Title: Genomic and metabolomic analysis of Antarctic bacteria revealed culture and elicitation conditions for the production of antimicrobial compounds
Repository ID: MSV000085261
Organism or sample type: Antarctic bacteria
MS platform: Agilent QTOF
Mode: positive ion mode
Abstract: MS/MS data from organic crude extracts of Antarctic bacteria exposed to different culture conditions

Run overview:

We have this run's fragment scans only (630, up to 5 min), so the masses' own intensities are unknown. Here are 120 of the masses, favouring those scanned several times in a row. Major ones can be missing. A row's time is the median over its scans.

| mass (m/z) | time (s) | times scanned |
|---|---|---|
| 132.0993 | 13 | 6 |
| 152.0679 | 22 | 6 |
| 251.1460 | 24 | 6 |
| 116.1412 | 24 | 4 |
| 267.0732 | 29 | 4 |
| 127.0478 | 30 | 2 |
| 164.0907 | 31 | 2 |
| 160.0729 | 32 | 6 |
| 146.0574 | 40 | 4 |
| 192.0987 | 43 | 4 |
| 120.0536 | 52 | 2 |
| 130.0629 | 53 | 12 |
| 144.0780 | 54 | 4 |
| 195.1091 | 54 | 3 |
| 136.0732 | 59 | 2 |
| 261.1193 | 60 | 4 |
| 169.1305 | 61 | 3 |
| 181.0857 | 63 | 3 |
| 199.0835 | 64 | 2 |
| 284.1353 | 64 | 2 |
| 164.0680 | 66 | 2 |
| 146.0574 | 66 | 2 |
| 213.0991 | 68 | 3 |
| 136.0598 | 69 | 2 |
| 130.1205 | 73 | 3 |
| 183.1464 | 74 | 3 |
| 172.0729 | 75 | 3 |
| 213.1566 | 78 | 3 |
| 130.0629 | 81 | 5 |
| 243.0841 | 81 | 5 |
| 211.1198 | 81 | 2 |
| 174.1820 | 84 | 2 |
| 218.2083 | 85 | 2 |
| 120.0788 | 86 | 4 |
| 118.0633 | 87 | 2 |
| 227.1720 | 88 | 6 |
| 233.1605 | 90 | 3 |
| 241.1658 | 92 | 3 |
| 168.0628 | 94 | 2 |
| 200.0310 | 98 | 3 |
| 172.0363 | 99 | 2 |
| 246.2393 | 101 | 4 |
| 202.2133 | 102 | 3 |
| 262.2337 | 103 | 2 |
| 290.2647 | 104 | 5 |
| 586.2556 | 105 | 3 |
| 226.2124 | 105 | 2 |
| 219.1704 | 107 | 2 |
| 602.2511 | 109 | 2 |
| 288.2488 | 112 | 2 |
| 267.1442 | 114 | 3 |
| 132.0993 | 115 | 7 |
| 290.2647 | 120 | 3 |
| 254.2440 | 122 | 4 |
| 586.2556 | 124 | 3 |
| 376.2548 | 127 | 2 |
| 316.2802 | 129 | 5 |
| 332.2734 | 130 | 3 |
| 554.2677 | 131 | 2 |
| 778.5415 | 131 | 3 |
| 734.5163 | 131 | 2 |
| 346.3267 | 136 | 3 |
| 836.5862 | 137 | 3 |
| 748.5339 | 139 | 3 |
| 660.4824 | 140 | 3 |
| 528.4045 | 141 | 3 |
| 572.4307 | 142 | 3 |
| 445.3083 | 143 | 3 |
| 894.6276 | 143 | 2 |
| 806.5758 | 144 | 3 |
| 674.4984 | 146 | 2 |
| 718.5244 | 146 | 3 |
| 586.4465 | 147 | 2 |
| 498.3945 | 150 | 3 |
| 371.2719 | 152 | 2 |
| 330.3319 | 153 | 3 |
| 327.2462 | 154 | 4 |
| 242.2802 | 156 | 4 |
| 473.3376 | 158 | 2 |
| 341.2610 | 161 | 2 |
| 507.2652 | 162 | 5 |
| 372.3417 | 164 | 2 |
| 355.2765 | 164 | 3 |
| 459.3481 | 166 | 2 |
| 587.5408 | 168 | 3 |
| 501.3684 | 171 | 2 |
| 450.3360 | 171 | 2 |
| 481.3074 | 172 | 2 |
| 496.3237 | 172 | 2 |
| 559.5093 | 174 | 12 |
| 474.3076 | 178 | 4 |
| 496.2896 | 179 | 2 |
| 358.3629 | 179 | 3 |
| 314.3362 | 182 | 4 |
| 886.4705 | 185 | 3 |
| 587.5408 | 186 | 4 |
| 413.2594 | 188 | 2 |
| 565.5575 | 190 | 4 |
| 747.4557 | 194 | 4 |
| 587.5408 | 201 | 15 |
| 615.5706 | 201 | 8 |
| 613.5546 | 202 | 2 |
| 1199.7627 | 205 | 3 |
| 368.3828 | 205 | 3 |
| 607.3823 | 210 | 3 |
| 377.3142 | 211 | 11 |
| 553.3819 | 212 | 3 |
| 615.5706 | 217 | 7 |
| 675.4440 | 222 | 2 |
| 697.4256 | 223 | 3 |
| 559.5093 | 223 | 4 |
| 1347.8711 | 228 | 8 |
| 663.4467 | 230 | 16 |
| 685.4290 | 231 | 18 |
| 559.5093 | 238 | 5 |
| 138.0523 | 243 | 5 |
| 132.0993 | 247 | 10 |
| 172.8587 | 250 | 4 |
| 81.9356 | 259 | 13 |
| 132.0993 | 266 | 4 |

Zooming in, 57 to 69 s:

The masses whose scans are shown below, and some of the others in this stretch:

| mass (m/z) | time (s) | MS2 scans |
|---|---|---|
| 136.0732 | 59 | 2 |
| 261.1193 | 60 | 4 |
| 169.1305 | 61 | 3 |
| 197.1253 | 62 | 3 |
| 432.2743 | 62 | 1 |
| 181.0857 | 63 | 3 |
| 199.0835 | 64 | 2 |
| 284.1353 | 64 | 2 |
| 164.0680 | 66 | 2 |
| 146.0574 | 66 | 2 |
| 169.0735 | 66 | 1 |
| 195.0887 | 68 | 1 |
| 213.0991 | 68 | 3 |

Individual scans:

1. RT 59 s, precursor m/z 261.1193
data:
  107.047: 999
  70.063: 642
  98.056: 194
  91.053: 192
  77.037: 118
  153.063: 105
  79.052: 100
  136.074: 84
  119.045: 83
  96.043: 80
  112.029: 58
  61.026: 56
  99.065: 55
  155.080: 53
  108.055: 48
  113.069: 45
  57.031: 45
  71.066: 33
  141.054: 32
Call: Likely cyclo(tyrosyl-prolyl), O=C1NC(Cc2ccc(O)cc2)C(=O)N2CCCC12 or a close isomer (C14H16N2O3, [M+H]+). Class: Carboxylic acids and derivatives.
Peak formulas, by exact mass: 155.080 C7H11N2O2+; 136.074 C8H10NO+; 119.045 C3H7N2O3+; 107.047 C7H7O+; 96.043 C5H6NO+; 91.053 C7H7+; 77.037 C6H5+

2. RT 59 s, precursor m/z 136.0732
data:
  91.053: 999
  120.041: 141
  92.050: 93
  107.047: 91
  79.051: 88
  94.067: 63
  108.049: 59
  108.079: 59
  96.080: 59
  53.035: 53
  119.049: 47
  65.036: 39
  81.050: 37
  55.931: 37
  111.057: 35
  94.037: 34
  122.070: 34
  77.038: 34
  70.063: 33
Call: Best ion formula, uncertain: C6H11NNaO+. This ion alone may not settle the call.
Peak formulas, by exact mass: 120.041 C5H7NNaO+ (loss of CH4); 108.079 C5H11NNa+ (loss of CO); 107.047 C5H8NaO+ (loss of CH3N)

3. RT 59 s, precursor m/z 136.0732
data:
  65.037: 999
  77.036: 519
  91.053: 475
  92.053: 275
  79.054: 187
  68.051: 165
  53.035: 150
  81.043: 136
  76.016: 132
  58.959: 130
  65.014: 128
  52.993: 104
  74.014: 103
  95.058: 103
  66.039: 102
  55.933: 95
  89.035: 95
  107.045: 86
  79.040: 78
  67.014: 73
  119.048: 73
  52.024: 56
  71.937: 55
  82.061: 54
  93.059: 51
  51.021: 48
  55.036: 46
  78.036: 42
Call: Likely formula C6H11NO ([M+Na]+, ion C6H11NNaO+). This ion alone may not settle the call.
Peak formulas, by exact mass: 107.045 C5H8NaO+ (loss of CH3N); 82.061 C3H9NNa+ (loss of C3H2O); 79.054 C6H7+; 76.016 C3H3NNa+ (loss of C3H8O); 68.051 C4H6N+ (loss of C2H5NaO); 67.014 C2H4NaO+ (loss of C4H7N)

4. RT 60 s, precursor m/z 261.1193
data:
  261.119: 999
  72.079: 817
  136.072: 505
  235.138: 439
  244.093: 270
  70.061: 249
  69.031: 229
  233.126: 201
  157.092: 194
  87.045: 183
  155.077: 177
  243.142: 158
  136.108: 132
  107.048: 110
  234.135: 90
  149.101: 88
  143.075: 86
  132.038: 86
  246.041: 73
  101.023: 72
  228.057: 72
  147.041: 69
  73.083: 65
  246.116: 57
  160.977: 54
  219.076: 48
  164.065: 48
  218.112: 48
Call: Mass differences fit NH3 to 244.093, CO to 233.126. By mass alone: 87.045 C4H7O2+, 72.079 C4H10N+. No confident formula. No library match.

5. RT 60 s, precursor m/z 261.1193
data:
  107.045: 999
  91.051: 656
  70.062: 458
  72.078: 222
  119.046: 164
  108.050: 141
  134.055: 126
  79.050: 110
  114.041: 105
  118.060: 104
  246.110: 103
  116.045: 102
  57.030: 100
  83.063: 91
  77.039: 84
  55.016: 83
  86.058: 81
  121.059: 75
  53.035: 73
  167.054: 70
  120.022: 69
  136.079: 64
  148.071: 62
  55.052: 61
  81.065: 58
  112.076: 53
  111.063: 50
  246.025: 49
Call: By mass alone: 77.039 C6H5+, 55.016 C3H3O+. No confident formula. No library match.

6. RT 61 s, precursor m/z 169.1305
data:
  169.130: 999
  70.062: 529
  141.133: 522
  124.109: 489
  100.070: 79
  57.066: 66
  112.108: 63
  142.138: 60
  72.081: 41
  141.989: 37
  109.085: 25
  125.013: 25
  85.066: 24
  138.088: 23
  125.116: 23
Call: Mass differences fit CH3NO to 124.109. By mass alone: 72.081 C4H10N+. No confident formula. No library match.

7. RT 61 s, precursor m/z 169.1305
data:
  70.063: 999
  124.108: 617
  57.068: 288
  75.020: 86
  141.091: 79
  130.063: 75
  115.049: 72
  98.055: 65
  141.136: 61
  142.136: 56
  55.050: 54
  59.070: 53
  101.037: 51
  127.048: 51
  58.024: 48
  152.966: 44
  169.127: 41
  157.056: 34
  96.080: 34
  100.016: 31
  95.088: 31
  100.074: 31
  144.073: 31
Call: By mass alone: 57.068 C4H9+. No confident formula. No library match.

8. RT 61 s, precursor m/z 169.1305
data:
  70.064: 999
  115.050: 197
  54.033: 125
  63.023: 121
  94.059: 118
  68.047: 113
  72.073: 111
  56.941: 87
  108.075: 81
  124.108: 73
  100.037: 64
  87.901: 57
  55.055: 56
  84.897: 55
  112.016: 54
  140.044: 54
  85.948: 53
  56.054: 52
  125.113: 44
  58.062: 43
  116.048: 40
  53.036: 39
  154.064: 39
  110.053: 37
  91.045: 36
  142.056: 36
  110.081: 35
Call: By mass alone: 70.064 C4H8N+. Often a marker: 70.064 (proline immonium); isomers are possible. No confident formula. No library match.

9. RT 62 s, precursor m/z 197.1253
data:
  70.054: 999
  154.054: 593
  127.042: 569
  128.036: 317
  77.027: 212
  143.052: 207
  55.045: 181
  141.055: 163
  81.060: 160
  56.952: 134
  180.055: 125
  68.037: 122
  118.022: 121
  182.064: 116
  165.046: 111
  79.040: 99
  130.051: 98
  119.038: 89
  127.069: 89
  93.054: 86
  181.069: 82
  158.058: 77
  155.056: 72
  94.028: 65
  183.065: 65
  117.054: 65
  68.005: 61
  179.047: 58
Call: No confident formula. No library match.

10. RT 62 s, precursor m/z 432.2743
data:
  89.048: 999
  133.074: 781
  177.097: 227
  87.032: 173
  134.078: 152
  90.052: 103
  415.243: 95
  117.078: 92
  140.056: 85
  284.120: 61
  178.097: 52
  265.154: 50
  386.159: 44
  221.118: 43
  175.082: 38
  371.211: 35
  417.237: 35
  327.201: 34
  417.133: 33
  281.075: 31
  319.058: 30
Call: Best ion formula, uncertain: C18H42NO10+. A better scan would help confirm this.
Peak formulas, by exact mass: 221.118 C13H17O3+

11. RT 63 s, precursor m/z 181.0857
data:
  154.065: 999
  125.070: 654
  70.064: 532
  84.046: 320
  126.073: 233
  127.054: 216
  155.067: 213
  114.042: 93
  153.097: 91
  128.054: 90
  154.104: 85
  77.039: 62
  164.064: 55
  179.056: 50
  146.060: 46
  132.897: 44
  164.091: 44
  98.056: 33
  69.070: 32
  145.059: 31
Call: Mass differences fit 3 H2O to 127.054. By mass alone: 70.064 C4H8N+. Often a marker: 70.064 (proline immonium); isomers are possible. No confident formula. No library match.

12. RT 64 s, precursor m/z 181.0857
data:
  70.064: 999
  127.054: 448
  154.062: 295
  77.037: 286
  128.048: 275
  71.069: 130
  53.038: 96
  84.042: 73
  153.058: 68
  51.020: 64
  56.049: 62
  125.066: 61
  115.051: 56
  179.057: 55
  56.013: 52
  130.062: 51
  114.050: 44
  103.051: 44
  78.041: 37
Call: Mass differences fit 3 H2O to 127.054. By mass alone: 70.064 C4H8N+, 56.049 C3H6N+. Often a marker: 70.064 (proline immonium); isomers are possible. No confident formula. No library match.

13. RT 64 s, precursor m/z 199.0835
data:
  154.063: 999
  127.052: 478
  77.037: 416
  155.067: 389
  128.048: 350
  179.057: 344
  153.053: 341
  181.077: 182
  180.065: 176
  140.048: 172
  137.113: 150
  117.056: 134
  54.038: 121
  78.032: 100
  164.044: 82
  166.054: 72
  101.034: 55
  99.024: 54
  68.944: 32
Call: Mass differences fit CH3NO to 154.063. Tentative formulas, best first: C5H16N2O4P+ 0.82. Top candidate: [M+H]+ of C5H15N2O4P. Under C5H16N2O4P+: fragment formulas: 154.063 C4H13NO3P+, 140.048 C3H11NO3P+, 128.048 C2H11NO3P+, 127.052 C3H12O3P+, 78.032 C5H4N+. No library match.

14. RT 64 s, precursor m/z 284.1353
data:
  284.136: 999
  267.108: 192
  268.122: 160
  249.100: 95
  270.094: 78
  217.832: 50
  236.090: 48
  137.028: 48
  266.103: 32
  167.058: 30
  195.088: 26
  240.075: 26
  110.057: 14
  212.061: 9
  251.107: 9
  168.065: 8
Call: Best ion formula, uncertain: C16H18N3O2+. A better scan would help confirm this.

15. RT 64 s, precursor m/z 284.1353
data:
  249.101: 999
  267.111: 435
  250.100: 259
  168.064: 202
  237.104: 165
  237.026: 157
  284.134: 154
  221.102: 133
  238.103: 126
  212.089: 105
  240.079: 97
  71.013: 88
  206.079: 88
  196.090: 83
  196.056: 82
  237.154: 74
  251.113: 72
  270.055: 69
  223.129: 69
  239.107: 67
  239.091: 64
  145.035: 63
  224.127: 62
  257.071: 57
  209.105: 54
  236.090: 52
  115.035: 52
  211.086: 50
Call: Likely formula C16H17N3O2 ([M+H]+, ion C16H18N3O2+). A better scan would help confirm this.
Peak formulas, by exact mass: 267.111 C16H15N2O2+ (loss of NH3); 249.101 C16H13N2O+ (loss of H2O + NH3); 237.104 C15H13N2O+ (loss of CH5NO); 211.086 C13H11N2O+ (loss of C3H7NO); 209.105 C14H13N2+ (loss of C2H5NO2); 71.013 C3H3O2+

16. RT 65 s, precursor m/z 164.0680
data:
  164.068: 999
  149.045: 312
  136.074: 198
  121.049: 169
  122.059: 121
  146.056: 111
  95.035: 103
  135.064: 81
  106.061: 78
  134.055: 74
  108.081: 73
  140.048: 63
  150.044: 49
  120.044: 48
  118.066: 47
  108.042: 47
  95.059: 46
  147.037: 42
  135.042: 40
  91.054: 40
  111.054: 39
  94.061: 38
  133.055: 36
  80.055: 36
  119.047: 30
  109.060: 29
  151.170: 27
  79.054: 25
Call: Mass differences fit CO to 136.074, C2H2O to 122.059. By mass alone: 108.081 C7H10N+. Tentative formulas, best first: C7H11NNaO2+ 0.10. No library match.

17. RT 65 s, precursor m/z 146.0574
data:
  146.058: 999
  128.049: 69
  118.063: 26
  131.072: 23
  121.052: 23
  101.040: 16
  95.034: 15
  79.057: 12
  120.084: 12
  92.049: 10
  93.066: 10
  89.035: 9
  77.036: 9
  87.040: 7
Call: Best ion formula, uncertain: C7H9NNaO+. A better scan would help confirm this.

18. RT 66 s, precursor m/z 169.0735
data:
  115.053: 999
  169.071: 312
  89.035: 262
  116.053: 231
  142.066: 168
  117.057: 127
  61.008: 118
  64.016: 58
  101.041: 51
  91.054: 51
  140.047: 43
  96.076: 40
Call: Tentatively Norharman, c1ccc2c(c1)[nH]c1cnccc12 or a related isomer (C11H8N2, [M+H]+). Class: Indoles and derivatives.
Possible structures for C11H8N2 [M+H]+ (probability): Norharman, c1ccc2c(c1)[nH]c1cnccc12 (37%); Carboline, c1ccc2c(c1)[nH]c1ncccc12 (5%); something else (58%)
Peak formulas, by exact mass: 142.066 C10H8N+ (loss of HCN); 115.053 C9H7+ (loss of C2H2N2); 91.054 C7H7+ (loss of C4H2N2); 64.016 C4H2N+

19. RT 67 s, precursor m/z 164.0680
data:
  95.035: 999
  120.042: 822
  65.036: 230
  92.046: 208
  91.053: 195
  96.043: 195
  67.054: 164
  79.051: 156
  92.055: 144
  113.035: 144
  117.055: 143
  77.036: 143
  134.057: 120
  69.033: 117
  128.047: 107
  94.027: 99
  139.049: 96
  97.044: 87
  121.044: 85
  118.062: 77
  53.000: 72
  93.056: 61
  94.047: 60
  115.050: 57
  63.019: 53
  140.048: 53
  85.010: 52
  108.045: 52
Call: Mass differences fit CH2O to 134.057, 2 H2O to 128.047. No confident formula. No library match.

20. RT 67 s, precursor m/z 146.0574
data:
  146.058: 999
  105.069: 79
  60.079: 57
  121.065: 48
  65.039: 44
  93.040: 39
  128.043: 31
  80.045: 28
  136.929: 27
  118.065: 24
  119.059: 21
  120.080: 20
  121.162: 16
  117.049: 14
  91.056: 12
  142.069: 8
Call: Best ion formula, uncertain: C7H9NNaO+. A better scan would help confirm this.

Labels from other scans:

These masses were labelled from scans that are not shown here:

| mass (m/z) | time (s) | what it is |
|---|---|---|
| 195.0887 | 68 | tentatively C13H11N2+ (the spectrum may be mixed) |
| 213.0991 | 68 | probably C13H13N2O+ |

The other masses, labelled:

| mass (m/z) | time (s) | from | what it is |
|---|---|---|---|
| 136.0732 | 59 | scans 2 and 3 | probably C6H11NO [M+Na]+ |
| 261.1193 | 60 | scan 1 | likely cyclo(tyrosyl-prolyl) or an isomer, C14H16N2O3 [M+H]+ |
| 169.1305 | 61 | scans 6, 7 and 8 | unlabelled |
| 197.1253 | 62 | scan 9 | unlabelled |
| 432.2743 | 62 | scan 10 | tentatively C18H42NO10+ |
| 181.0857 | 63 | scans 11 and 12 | unlabelled |
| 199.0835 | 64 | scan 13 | unlabelled |
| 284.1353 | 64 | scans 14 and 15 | probably C16H17N3O2 [M+H]+ |
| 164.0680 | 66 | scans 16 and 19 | unlabelled |
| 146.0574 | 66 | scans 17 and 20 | tentatively C7H9NNaO+ |
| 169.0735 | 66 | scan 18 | tentatively Norharman or an isomer, C11H8N2 [M+H]+ |